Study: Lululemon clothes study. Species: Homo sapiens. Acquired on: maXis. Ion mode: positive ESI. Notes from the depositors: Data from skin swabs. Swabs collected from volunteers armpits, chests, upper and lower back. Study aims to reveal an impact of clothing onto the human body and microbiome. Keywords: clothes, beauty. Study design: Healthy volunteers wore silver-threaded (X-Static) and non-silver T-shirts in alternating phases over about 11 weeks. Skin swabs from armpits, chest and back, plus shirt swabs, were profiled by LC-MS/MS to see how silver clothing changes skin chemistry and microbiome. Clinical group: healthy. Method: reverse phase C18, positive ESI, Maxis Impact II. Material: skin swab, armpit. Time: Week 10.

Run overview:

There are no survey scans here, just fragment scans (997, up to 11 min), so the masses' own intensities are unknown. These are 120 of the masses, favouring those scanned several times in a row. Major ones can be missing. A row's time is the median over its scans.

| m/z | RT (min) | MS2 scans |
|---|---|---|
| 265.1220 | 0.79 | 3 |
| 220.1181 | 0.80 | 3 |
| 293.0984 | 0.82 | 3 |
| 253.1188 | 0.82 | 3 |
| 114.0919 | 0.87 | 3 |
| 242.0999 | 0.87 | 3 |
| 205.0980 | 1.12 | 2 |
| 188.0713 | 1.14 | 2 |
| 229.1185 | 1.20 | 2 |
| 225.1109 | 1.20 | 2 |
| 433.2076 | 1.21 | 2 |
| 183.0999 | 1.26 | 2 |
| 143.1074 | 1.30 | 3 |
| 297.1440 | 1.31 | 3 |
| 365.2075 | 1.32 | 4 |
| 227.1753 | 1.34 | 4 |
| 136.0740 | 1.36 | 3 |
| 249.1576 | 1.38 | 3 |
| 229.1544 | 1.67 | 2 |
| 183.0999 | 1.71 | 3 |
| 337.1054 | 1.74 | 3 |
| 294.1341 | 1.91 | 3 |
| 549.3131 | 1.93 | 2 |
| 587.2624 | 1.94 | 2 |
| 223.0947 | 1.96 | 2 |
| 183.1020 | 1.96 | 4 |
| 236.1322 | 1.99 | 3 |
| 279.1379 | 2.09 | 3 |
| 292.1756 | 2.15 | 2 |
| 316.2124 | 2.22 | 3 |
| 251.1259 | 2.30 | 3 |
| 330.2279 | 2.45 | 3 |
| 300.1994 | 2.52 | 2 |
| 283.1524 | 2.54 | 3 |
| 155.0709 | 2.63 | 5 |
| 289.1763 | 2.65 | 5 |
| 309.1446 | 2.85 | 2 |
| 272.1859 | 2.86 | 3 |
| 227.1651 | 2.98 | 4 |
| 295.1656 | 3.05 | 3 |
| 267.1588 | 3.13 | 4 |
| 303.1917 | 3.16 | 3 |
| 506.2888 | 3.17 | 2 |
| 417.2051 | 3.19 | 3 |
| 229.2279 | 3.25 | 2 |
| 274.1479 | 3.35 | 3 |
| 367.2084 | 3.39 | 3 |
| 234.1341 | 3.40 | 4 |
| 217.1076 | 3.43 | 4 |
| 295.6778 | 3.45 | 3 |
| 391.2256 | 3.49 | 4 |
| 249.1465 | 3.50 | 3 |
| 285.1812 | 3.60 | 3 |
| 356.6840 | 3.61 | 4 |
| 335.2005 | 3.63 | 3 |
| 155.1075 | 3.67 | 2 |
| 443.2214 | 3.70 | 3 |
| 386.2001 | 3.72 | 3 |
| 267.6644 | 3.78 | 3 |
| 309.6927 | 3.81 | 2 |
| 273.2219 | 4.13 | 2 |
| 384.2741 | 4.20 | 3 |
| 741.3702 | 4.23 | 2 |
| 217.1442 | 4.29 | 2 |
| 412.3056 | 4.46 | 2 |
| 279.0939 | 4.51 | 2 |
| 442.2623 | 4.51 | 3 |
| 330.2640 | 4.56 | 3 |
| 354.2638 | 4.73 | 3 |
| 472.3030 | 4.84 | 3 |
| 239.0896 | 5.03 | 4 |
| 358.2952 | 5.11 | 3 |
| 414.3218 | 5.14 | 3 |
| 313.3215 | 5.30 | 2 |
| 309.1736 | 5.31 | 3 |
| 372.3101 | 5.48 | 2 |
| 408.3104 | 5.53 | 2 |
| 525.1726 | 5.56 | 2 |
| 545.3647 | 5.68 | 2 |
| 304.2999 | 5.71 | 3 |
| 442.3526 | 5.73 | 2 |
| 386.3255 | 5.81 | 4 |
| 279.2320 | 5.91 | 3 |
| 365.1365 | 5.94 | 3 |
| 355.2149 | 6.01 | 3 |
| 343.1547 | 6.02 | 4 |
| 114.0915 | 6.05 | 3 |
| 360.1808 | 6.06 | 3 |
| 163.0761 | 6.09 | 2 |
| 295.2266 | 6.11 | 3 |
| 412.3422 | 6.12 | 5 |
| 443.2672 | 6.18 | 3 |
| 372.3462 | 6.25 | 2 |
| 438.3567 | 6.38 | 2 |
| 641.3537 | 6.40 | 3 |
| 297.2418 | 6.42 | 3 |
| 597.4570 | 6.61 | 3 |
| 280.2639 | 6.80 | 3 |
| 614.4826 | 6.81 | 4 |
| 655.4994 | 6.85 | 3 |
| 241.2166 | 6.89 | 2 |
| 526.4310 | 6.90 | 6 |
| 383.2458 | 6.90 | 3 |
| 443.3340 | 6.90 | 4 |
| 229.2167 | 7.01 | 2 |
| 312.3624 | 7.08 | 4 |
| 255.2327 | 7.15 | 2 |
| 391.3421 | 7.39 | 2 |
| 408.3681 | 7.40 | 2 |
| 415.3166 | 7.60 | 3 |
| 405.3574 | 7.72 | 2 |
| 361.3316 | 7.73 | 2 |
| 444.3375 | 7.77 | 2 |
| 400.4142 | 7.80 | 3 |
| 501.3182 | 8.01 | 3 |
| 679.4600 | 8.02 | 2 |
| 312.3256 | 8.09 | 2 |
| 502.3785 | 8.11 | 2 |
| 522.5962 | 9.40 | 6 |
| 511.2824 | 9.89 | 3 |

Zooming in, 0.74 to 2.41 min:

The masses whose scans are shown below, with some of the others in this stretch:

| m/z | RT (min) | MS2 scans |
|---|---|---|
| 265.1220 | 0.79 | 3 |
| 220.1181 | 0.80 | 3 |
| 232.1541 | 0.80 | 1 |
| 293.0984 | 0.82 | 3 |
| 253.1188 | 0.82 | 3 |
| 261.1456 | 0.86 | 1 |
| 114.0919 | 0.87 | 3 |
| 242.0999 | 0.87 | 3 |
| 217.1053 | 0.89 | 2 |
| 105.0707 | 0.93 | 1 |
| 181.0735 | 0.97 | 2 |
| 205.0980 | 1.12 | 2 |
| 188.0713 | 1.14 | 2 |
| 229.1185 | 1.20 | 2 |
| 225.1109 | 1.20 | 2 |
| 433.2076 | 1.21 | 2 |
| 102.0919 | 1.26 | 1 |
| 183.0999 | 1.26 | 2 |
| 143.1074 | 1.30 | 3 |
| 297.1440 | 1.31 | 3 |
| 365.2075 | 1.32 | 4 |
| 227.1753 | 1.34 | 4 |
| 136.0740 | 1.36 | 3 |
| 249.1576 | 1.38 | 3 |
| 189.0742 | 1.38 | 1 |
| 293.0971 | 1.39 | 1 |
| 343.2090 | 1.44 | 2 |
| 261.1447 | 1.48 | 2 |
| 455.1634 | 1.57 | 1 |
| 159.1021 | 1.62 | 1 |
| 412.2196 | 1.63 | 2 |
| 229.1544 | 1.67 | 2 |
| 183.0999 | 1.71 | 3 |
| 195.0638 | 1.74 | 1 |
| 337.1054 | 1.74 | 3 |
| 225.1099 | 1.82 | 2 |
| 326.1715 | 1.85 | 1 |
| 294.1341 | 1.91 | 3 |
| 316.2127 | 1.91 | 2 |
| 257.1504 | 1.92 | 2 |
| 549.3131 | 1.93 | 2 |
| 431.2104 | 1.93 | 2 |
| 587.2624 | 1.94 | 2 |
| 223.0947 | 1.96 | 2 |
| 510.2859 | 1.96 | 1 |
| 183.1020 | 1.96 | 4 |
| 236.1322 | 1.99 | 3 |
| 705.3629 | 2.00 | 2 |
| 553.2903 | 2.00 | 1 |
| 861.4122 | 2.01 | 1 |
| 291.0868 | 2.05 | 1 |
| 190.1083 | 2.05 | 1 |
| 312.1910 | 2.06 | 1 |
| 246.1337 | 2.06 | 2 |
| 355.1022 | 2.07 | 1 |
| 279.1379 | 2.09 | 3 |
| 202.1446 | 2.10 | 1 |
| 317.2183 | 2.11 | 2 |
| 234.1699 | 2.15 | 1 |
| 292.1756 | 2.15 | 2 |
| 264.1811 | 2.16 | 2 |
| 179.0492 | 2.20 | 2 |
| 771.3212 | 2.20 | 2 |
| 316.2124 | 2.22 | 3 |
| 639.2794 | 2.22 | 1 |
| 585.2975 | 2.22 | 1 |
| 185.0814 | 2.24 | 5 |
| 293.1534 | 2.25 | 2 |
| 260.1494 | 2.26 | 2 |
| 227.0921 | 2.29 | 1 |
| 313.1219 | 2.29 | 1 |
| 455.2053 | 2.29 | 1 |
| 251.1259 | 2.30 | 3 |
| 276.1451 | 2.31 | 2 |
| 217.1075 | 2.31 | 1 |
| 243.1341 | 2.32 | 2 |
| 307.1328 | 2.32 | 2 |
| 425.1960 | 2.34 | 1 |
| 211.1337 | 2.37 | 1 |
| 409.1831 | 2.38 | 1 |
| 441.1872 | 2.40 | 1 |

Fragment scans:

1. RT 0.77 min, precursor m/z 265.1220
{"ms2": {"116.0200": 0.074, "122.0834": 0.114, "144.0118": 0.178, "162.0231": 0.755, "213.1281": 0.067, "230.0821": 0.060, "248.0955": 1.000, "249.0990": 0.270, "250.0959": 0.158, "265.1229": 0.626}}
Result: Tentative composition C10H21N2O4S+. Confidence 0.80.
Peak assignments: 144.0118: C5H6NO2S+ | 162.0231: C5H8NO3S+ loss of C5H13NO | 230.0821: C10H16NO3S+ loss of H2O + NH3 | 248.0955: C10H18NO4S+ loss of NH3 | 265.1229: C10H21N2O4S+ precursor

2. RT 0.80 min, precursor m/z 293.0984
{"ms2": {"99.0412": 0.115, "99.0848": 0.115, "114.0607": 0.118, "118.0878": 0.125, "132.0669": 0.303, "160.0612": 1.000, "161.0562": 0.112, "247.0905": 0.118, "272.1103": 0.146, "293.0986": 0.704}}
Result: [M+H]+ of C10H16N2O8; best candidate, uncertain: EDTA, O=C(O)CN(CCN(CC(=O)O)CC(=O)O)CC(=O)O. Confidence 0.62. Class: Carboxylic acids and derivatives.
Candidates for C10H16N2O8 [M+H]+, with the chance of each: EDTA, O=C(O)CN(CCN(CC(=O)O)CC(=O)O)CC(=O)O: 0.62 | something else: 0.38
Peak assignments: 118.0878: C5H12NO2+ loss of C5H5NO6 | 132.0669: C5H10NO3+ loss of C5H7NO5 | 160.0612: C6H10NO4+ loss of C4H7NO4 | 161.0562: C5H9N2O4+ loss of C5H8O4 | 247.0905: C9H15N2O6+ loss of CH2O2 | 293.0986: C10H17N2O8+ precursor

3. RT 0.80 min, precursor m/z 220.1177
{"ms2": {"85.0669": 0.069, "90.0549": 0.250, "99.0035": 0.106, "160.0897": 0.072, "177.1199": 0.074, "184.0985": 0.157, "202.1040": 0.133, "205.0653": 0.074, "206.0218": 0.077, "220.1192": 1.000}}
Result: Ion C9H18NO5+, likely [M+H]+ of C9H17NO5; structure open.

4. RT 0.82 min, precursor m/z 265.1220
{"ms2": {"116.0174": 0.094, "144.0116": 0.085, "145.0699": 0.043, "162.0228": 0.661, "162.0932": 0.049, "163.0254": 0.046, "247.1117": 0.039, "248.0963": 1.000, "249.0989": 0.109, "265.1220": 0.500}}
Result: Tentative composition C10H21N2O4S+. Confidence 0.80. Class: Carboxylic acids and derivatives.
Peak assignments: 116.0174: C4H6NOS+ loss of C6H15NO3 | 144.0116: C5H6NO2S+ | 145.0699: C7H13OS+ loss of C3H8N2O3 | 162.0228: C5H8NO3S+ loss of C5H13NO | 248.0963: C10H18NO4S+ loss of NH3 | 265.1220: C10H21N2O4S+ precursor

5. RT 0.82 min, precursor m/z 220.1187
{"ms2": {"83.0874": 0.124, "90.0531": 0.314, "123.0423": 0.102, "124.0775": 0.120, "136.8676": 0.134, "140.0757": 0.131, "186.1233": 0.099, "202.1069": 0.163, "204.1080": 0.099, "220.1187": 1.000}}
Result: Ion C9H18NO5+, likely [M+H]+ of C9H17NO5; structure open. Confidence 0.82.
Candidates for C9H17NO5 [M+H]+, with the chance of each: pantothenic acid, CC(C)(CO)C(O)C(=O)NCCC(=O)O: 0.44 | 2-[(2,4-dihydroxy-3,3-dimethylbutanoyl)amino]propanoic acid, CC(NC(=O)C(O)C(C)(C)CO)C(=O)O: 0.03 | something else: 0.53
Peak assignments: 83.0874: C6H11+ loss of C3H7NO5 | 90.0531: C3H8NO2+ loss of C6H10O3 | 123.0423: C7H7O2+ | 124.0775: C7H10NO+ | 202.1069: C9H16NO4+ loss of H2O | 220.1187: C9H18NO5+ precursor

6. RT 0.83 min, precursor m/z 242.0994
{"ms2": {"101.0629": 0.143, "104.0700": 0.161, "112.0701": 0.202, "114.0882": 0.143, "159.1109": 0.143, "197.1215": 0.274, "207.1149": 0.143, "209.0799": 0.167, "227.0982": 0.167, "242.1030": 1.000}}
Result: Comes out with scan 3, and together they fit one molecule, C9H17NO5, as [M+H]+ there and [M+Na]+ here. That would make the ion C9H17NNaO5+.

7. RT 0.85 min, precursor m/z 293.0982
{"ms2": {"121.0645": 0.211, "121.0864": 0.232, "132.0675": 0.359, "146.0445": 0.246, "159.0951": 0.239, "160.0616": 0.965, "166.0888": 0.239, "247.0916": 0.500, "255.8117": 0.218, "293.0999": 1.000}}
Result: [M+H]+ of C10H16N2O8; best candidate, uncertain: EDTA, O=C(O)CN(CCN(CC(=O)O)CC(=O)O)CC(=O)O. Confidence 0.62. Class: Carboxylic acids and derivatives.
Candidates for C10H16N2O8 [M+H]+, with the chance of each: EDTA, O=C(O)CN(CCN(CC(=O)O)CC(=O)O)CC(=O)O: 0.62 | EDDS, O=C(O)CC(NCCNC(CC(=O)O)C(=O)O)C(=O)O: 0.07 | O=COCC(NCCNC(CC(=O)O)C(=O)O)C(=O)O: 0.04 | 2-[2-[bis(carboxymethyl)amino]ethylamino]butanedioic acid, O=C(O)CC(NCCN(CC(=O)O)CC(=O)O)C(=O)O: 0.04 | something else: 0.23
Peak assignments: 121.0645: C8H9O+ loss of C2H8N2O7 | 121.0864: C5H13O3+ loss of C5H4N2O5 | 146.0445: C5H8NO4+ loss of C5H9NO4 | 160.0616: C6H10NO4+ loss of C4H7NO4 | 247.0916: C9H15N2O6+ loss of CH2O2 | 293.0999: C10H17N2O8+ precursor

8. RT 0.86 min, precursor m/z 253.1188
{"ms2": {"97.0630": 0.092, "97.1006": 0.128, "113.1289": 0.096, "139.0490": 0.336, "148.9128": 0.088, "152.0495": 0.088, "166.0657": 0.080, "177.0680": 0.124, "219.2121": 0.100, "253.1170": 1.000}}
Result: Candidate ion formulas, none certain: C12H17N2O4+ 0.87. Top candidate: [M+H]+ of C12H16N2O4. Under C12H17N2O4+: assigned ions: 177.0680 C9H9N2O2+, 152.0495 C11H6N+, 139.0490 C6H7N2O2+, 97.1006 C7H13+, 97.0630 C6H9O+.

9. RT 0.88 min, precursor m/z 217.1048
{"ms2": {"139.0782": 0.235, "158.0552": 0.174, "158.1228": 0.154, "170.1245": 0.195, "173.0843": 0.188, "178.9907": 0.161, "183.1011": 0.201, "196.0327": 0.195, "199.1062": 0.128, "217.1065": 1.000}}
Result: Tentative composition C10H17O5+. This scan alone may not settle the call.

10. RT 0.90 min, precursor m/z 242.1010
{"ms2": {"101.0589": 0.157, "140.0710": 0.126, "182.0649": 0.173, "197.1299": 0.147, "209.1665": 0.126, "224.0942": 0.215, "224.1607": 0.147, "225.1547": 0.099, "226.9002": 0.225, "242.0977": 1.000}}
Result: Appears at about the same time as scan 3, and the two masses fit one molecule, C9H17NO5, as [M+H]+ there and [M+Na]+ here. So this ion is probably C9H17NNaO5+.

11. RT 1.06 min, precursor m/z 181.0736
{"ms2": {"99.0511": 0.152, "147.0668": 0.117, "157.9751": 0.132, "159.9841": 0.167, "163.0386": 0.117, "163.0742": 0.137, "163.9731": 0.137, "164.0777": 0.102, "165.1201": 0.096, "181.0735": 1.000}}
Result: Tentative composition C7H9N4O2+. This scan alone may not settle the call.

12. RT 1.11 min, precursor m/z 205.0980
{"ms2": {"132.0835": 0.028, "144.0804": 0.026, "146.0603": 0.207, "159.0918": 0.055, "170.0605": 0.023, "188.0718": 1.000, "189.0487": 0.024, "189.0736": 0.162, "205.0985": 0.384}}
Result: [M+H]+ of C11H12N2O2, probably Tryptophan, NC(Cc1c[nH]c2ccccc12)C(=O)O. Confidence 0.83. Class: Indoles and derivatives.
Candidates for C11H12N2O2 [M+H]+, with the chance of each: Tryptophan, NC(Cc1c[nH]c2ccccc12)C(=O)O: 0.83 | something else: 0.17
Peak assignments: 146.0603: C9H8NO+ loss of C2H5NO | 159.0918: C10H11N2+ tryptophan immonium | 188.0718: C11H10NO2+ loss of NH3 | 205.0985: C11H13N2O2+ precursor

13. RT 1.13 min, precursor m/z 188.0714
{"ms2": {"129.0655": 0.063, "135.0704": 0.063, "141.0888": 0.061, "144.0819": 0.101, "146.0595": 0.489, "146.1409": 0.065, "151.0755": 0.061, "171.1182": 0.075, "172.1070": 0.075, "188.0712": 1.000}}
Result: Appears at about the same time as scan 12, and the two masses fit one molecule, C11H12N2O2, as [M+H]+ there and [M+H-NH3]+ here. That would make the ion C11H10NO2+.

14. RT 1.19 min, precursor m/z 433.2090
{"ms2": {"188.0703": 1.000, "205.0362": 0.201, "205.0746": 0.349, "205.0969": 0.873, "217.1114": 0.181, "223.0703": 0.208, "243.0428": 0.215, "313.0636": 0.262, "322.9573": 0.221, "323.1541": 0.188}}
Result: Ion C21H29N4O6+, likely [M+H]+ of C21H28N4O6; structure open. This scan alone may not settle the call. Confidence 0.87.
Peak assignments: 188.0703: C11H10NO2+ | 205.0362: C8H5N4O3+ | 205.0746: C14H9N2+ | 205.0969: C11H13N2O2+ | 223.0703: C10H11N2O4+ | 243.0428: C12H7N2O4+ loss of C9H22N2O2 | 323.1541: C18H19N4O2+

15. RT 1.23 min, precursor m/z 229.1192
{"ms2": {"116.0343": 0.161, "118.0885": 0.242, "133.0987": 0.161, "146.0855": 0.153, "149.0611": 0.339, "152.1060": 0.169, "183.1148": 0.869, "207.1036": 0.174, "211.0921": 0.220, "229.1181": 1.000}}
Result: Tentatively Pyroglutamylvaline, CC(C)C(NC(=O)C1CCC(=O)N1)C(=O)O or a related isomer (C10H16N2O4, [M+H]+). This scan alone may not settle the call. Confidence 0.53.
Candidates for C10H16N2O4 [M+H]+, with the chance of each: Pyroglutamylvaline, CC(C)C(NC(=O)C1CCC(=O)N1)C(=O)O: 0.39 | something else: 0.61
Peak assignments: 116.0343: C4H6NO3+ loss of C6H11NO | 133.0987: C5H13N2O2+ loss of C5H4O2 | 149.0611: C9H9O2+ | 152.1060: C9H14NO+ loss of CH3NO3 | 183.1148: C9H15N2O2+ loss of CH2O2 | 229.1181: C10H17N2O4+ precursor

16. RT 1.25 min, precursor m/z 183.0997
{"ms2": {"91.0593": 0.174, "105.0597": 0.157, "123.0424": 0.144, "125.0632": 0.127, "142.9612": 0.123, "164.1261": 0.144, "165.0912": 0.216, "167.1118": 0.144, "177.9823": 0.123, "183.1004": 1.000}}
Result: Tentative composition C10H15O3+. This scan alone may not settle the call. Some main peaks are unassigned, so the spectrum may be mixed.

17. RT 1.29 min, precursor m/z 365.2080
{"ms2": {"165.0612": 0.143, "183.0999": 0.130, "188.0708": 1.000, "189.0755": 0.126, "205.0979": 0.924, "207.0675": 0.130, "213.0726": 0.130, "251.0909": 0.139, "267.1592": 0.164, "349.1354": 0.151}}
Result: Candidate ion formulas, none certain: C19H29N2O5+ 0.09.

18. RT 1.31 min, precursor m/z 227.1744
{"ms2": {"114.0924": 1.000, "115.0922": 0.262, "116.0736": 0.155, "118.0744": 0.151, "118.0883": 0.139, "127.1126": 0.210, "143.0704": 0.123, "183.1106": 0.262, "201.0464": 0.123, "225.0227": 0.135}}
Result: The ion is C12H23N2O2+. This scan alone may not settle the call. Confidence 0.95.
Peak assignments: 114.0924: C6H12NO+ loss of C6H11NO | 127.1126: C8H15O+ loss of C4H8N2O

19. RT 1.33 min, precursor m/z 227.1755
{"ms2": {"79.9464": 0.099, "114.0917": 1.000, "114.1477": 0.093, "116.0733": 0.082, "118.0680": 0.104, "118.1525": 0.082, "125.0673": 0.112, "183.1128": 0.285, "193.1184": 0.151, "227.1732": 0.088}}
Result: Tentative composition C12H23N2O2+. Confidence 0.51.
Peak assignments: 114.0917: C6H12NO+ loss of C6H11NO | 183.1128: C9H15N2O2+ loss of C3H8 | 227.1732: C12H23N2O2+ precursor

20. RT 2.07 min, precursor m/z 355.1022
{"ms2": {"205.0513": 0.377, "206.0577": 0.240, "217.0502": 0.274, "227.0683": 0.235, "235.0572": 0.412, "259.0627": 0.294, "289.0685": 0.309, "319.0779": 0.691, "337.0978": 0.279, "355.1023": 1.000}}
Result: Ion C16H19O9+, likely [M+H]+ of C16H18O9; structure open.

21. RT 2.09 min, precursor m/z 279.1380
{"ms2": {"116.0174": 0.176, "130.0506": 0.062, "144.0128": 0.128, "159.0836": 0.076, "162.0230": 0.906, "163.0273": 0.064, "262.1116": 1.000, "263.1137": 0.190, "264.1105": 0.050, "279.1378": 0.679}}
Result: Ion C11H23N2O4S+, likely [M+H]+ of C11H22N2O4S; structure open. Confidence 0.75. Class: Carboxylic acids and derivatives.
Peak assignments: 116.0174: C4H6NOS+ loss of C7H17NO3 | 130.0506: C5H8NO3+ loss of C6H15NOS | 144.0128: C5H6NO2S+ | 159.0836: C8H15OS+ loss of C3H8N2O3 | 162.0230: C5H8NO3S+ loss of C6H15NO | 262.1116: C11H20NO4S+ loss of NH3 | 279.1378: C11H23N2O4S+ precursor

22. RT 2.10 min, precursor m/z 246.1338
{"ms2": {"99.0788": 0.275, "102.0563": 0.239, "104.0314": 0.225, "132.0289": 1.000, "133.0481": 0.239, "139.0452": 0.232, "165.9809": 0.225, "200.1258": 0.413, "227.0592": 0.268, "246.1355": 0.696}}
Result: Tentative composition C11H20NO5+. This scan alone may not settle the call.

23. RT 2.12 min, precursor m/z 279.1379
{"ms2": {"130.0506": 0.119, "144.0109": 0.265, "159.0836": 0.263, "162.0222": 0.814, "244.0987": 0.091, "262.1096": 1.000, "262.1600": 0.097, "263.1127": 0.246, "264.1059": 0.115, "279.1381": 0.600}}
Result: Ion C11H23N2O4S+, likely [M+H]+ of C11H22N2O4S; structure open. Confidence 0.73. Class: Carboxylic acids and derivatives.
Peak assignments: 130.0506: C5H8NO3+ loss of C6H15NOS | 144.0109: C5H6NO2S+ | 159.0836: C8H15OS+ loss of C3H8N2O3 | 162.0222: C5H8NO3S+ loss of C6H15NO | 244.0987: C11H18NO3S+ loss of H2O + NH3 | 262.1096: C11H20NO4S+ loss of NH3 | 279.1381: C11H23N2O4S+ precursor

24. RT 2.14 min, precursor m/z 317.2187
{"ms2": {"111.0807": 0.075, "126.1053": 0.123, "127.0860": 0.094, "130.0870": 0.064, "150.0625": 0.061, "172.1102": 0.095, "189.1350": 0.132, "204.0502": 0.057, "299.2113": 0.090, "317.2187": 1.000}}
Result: Candidate ion formulas, none certain: C14H29N4O4+ 0.69. Top candidate: [M+H]+ of C14H28N4O4. Under C14H29N4O4+: fragment formulas: 299.2113 C14H27N4O3+, 189.1350 C7H17N4O2+, 130.0870 C6H12NO2+, 127.0860 C6H11N2O+, 111.0807 C7H11O+.

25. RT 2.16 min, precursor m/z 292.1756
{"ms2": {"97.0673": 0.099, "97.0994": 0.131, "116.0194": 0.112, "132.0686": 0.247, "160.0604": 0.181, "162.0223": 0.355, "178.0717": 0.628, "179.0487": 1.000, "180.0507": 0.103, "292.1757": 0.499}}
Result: Low-mass fragments fit 97.0994 C7H13+.

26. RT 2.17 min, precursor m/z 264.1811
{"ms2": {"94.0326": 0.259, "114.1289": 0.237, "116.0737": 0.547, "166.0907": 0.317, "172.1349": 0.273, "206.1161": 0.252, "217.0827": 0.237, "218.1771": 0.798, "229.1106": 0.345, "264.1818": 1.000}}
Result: Precursor loses CH2O2 to 218.1771. Low-mass fragments fit 114.1289 C7H16N+.

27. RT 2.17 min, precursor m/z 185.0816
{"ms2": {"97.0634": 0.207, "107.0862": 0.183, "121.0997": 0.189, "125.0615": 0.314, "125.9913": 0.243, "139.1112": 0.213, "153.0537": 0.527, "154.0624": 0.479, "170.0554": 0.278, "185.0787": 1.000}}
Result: Ion C9H13O4+, likely [M+H]+ of C9H12O4; structure open. Confidence 0.82.
Candidates for C9H12O4 [M+H]+, with the chance of each: 3,4,5-Trimethoxyphenol, COc1cc(O)cc(OC)c1OC: 0.15 | ubiquinol-0, COc1c(O)cc(C)c(O)c1OC: 0.05 | 2,3,5-trimethoxyphenol, COc1cc(O)c(OC)c(OC)c1: 0.04 | something else: 0.76
Peak assignments: 97.0634: C6H9O+ loss of C3H4O3 | 107.0862: C8H11+ loss of CH2O4 | 125.0615: C7H9O2+ loss of C2H4O2 | 153.0537: C8H9O3+ loss of CH4O

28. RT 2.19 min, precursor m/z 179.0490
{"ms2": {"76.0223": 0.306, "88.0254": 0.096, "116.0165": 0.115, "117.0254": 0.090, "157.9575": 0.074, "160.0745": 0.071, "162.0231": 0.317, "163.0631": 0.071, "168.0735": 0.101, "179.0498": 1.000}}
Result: Tentatively Cys-gly, NC(CS)C(=O)NCC(=O)O or a related isomer (C5H10N2O3S, [M+H]+). Confidence 0.57. Class: Carboxylic acids and derivatives.
Peak assignments: 76.0223: C2H6NS+ loss of C3H5NO3 | 116.0165: C4H6NOS+ loss of CH5NO2 | 162.0231: C5H8NO3S+ loss of NH3 | 179.0498: C5H11N2O3S+ precursor

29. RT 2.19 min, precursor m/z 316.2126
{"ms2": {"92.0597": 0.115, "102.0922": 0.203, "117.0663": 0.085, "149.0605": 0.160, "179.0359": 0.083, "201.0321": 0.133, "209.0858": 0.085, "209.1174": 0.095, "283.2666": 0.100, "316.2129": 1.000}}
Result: The ion is C16H30NO5+. This scan alone may not settle the call.

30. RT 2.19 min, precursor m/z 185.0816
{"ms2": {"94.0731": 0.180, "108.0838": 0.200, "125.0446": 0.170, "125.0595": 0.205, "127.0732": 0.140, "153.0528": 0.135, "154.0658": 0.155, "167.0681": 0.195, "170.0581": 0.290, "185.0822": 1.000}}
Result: The ion is C9H13O4+. This scan alone may not settle the call.

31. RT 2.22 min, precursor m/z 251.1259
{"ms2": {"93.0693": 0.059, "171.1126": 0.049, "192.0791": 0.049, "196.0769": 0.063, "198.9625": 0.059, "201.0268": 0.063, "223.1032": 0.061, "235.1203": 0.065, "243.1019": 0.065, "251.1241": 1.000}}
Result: Tentative composition C12H20NaO4+. This scan alone may not settle the call.

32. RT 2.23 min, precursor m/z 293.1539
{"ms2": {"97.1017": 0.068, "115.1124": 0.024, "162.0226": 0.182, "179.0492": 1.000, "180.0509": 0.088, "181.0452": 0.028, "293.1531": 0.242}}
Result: [M+H]+ of C12H24N2O4S; probably S-(1-hydroxy-3-methylhexan-3-yl)-cysteinylglycine, CCCC(C)(CCO)SCC(N)C(=O)NCC(=O)O or a near isomer. Confidence 0.73. Class: Carboxylic acids and derivatives.
Peak assignments: 97.1017: C7H13+ loss of C5H12N2O4S | 162.0226: C5H8NO3S+ loss of C7H17NO | 179.0492: C5H11N2O3S+ loss of C7H14O | 293.1531: C12H25N2O4S+ precursor

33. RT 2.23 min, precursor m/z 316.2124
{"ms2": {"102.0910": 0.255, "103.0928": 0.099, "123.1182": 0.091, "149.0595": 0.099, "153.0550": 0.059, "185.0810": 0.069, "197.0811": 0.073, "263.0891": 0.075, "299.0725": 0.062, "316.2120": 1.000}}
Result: The ion is C16H30NO5+. This scan alone may not settle the call.

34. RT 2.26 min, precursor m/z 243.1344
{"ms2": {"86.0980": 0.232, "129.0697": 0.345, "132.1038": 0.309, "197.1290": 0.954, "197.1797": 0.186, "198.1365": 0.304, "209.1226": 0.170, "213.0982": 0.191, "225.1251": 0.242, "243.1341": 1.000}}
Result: Ion C11H19N2O4+, likely [M+H]+ of C11H18N2O4; structure open. Confidence 0.82. Class: Carboxylic acids and derivatives.
Candidates for C11H18N2O4 [M+H]+, with the chance of each: Pyroglutamylleucine, CC(C)CC(NC(=O)C1CCC(=O)N1)C(=O)O: 0.38 | PyroglutamylIsoleucine, CCC(C)C(NC(=O)C1CCC(=O)N1)C(=O)O: 0.17 | 2-[(5-oxopyrrolidine-2-carbonyl)amino]hexanoic acid, CCCCC(NC(=O)C1CCC(=O)N1)C(=O)O: 0.07 | something else: 0.38
Peak assignments: 86.0980: C5H12N+ loss of C6H7NO4 | 129.0697: C10H9+ | 132.1038: C6H14NO2+ loss of C5H5NO2 | 197.1290: C10H17N2O2+ loss of CH2O2 | 225.1251: C11H17N2O3+ loss of H2O | 243.1341: C11H19N2O4+ precursor

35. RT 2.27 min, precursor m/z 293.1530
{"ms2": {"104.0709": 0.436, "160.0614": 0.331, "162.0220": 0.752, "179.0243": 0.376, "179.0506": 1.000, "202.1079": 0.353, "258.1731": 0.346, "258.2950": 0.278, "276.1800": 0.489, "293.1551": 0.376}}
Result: Tentative composition C12H25N2O4S+. This scan alone may not settle the call. Confidence 0.74.
Candidates for C12H24N2O4S [M+H]+, with the chance of each: S-(1-hydroxy-3-methylhexan-3-yl)-cysteinylglycine, CCCC(C)(CCO)SCC(N)C(=O)NCC(=O)O: 0.32 | CCCC(SCC(N)C(=O)NCC(=O)O)C(C)CO: 0.07 | something else: 0.61
Peak assignments: 104.0709: C4H10NO2+ loss of C8H15NO2S | 160.0614: C6H10NO4+ loss of C6H15NS | 162.0220: C5H8NO3S+ loss of C7H17NO | 202.1079: C9H16NO4+ loss of C3H9NS | 293.1551: C12H25N2O4S+ precursor

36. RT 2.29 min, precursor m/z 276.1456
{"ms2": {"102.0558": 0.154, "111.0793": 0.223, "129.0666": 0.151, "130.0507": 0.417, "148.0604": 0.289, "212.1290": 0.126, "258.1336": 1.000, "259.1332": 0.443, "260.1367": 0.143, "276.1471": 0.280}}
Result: Ion C12H22NO6+, likely [M+H]+ of C12H21NO6; structure open. Confidence 0.92. Class: Carboxylic acids and derivatives. This scan alone may not settle the call.
Candidates for C12H21NO6 [M+H]+, with the chance of each: CCCC(O)CCC(=O)NC(CCC(=O)O)C(=O)O (in silico): 0.07 | 2-(3-hydroxyheptanoylamino)pentanedioic acid, CCCCC(O)CC(=O)NC(CCC(=O)O)C(=O)O (in silico): 0.07 | something else: 0.86
Peak assignments: 102.0558: C4H8NO2+ loss of C8H14O4 | 111.0793: C7H11O+ loss of C5H11NO5 | 130.0507: C5H8NO3+ loss of C7H14O3 | 148.0604: C5H10NO4+ loss of C7H12O2 | 212.1290: C11H18NO3+ loss of CH2O2 + H2O | 258.1336: C12H20NO5+ loss of H2O | 276.1471: C12H22NO6+ precursor

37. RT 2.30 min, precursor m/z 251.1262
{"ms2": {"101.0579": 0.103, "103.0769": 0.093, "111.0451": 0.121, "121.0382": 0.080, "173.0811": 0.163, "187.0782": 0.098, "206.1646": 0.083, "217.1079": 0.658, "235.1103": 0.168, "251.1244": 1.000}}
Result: Tentative composition C12H20NaO4+. This scan alone may not settle the call.

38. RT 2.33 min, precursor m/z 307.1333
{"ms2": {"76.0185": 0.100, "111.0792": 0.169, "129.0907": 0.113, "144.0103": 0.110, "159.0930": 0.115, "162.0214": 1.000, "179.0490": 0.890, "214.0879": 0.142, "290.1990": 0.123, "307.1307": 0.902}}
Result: Tentative composition C12H23N2O5S+. Confidence 0.57.
Candidates for C12H22N2O5S [M+H]+, with the chance of each: CCCCC(O)CC(=O)NC(CS)C(=O)NCC(=O)O (in silico): 0.11 | something else: 0.89
Peak assignments: 111.0792: C7H11O+ loss of C5H12N2O4S | 129.0907: C7H13O2+ loss of C5H10N2O3S | 144.0103: C5H6NO2S+ loss of C7H17NO3 | 159.0930: C10H11N2+ | 162.0214: C5H8NO3S+ loss of C7H15NO2 | 179.0490: C5H11N2O3S+ loss of C7H12O2 | 214.0879: C10H16NO2S+ loss of C2H7NO3 | 307.1307: C12H23N2O5S+ precursor

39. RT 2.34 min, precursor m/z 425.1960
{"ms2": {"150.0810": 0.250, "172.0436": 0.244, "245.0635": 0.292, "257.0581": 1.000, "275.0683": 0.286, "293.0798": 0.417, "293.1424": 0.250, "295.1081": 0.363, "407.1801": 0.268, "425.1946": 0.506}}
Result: Not annotated.

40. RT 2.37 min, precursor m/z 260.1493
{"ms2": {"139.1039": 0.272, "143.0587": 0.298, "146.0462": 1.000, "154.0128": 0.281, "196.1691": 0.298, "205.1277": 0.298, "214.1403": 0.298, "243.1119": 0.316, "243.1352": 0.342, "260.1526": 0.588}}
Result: Tentative composition C12H22NO5+. This scan alone may not settle the call. Some main peaks are unassigned, so the spectrum may be mixed.

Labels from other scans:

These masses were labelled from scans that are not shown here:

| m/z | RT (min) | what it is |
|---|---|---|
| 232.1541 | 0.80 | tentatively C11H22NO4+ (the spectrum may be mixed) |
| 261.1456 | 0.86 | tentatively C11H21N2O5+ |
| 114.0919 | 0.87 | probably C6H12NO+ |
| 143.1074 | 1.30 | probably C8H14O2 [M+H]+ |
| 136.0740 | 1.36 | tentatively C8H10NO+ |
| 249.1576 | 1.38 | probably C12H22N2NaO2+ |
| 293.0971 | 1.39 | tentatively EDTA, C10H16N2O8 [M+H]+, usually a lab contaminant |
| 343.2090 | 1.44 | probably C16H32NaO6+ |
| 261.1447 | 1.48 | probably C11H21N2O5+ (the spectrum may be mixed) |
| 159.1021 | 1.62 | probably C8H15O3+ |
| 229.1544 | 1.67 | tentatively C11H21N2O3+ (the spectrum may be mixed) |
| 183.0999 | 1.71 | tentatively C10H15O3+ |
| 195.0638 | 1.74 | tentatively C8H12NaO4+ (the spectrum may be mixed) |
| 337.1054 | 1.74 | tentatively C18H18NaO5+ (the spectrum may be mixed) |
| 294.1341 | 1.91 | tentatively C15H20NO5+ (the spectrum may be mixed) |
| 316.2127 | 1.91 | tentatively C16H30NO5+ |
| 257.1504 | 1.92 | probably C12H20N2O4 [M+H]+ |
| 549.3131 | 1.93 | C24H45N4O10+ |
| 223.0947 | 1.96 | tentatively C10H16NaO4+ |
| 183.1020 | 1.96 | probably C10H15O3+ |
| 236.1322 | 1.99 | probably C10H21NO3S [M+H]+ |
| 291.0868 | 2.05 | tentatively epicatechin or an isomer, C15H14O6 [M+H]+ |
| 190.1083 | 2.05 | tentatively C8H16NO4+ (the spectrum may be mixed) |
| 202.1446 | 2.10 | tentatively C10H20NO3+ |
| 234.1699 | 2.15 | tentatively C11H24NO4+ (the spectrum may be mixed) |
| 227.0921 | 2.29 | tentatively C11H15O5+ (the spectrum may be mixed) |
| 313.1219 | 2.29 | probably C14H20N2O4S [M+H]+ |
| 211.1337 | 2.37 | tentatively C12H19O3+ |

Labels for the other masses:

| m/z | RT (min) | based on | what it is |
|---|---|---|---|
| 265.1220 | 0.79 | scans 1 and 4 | tentatively C10H21N2O4S+ |
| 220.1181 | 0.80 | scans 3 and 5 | probably C9H17NO5 [M+H]+ |
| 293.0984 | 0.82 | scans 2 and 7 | tentatively EDTA, C10H16N2O8 [M+H]+, usually a lab contaminant |
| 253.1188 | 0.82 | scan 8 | unassigned |
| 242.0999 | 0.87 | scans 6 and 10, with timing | probably [M+Na]+ of the molecule that gives 220.1181 (C9H17NO5) |
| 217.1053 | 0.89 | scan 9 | tentatively C10H17O5+ |
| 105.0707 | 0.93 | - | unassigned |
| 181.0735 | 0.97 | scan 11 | tentatively C7H9N4O2+ |
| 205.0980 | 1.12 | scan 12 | likely Tryptophan, C11H12N2O2 [M+H]+ |
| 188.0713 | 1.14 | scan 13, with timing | probably [M+H-NH3]+ of the molecule that gives 205.0980 (likely Tryptophan) |
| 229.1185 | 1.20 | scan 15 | tentatively Pyroglutamylvaline or an isomer, C10H16N2O4 [M+H]+ |
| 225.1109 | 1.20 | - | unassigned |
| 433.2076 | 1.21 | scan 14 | probably C21H28N4O6 [M+H]+ |
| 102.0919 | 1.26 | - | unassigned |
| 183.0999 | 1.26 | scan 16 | tentatively C10H15O3+ (the spectrum may be mixed) |
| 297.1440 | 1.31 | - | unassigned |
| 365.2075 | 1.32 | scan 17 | unassigned |
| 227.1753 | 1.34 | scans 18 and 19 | probably C12H23N2O2+ |
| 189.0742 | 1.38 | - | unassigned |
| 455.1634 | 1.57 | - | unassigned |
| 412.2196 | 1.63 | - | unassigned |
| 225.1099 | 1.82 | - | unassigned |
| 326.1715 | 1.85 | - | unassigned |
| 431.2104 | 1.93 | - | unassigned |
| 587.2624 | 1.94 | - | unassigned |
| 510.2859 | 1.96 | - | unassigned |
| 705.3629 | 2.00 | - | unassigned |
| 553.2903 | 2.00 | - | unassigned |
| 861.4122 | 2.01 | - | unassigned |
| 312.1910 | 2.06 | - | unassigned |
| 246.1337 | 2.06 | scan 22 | tentatively C11H20NO5+ |
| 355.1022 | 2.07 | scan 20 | probably C16H18O9 [M+H]+ |
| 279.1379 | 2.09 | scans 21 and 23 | probably C11H22N2O4S [M+H]+ |
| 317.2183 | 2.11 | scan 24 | unassigned |
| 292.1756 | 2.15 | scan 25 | unassigned |
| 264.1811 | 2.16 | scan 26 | unassigned |
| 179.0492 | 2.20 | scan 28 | tentatively Cys-gly or an isomer, C5H10N2O3S [M+H]+ |
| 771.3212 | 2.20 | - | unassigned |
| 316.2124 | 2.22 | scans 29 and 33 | probably C16H30NO5+ |
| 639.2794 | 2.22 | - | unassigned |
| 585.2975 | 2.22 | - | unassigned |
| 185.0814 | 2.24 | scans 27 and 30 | probably C9H12O4 [M+H]+ |
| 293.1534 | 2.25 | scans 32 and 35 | likely S-(1-hydroxy-3-methylhexan-3-yl)-cysteinylglycine or an isomer, C12H24N2O4S [M+H]+ |
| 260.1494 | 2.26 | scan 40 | tentatively C12H22NO5+ (the spectrum may be mixed) |
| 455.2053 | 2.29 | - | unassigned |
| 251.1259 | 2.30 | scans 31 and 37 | tentatively C12H20NaO4+ |
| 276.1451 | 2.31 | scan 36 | probably C12H21NO6 [M+H]+ |
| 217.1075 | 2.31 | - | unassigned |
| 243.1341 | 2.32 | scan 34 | probably C11H18N2O4 [M+H]+ |
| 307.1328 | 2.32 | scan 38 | tentatively C12H23N2O5S+ |
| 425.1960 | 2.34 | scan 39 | unassigned |
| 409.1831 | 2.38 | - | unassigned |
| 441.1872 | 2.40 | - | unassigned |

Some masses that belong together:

- At 0.80 min, 2 masses probably come from one molecule, C9H17NO5: 220.1181 [M+H]+ and 242.0999 [M+Na]+.
- At 1.12 min, 2 masses probably come from one molecule, likely Tryptophan (C11H12N2O2): 205.0980 [M+H]+ and 188.0713 [M+H-NH3]+.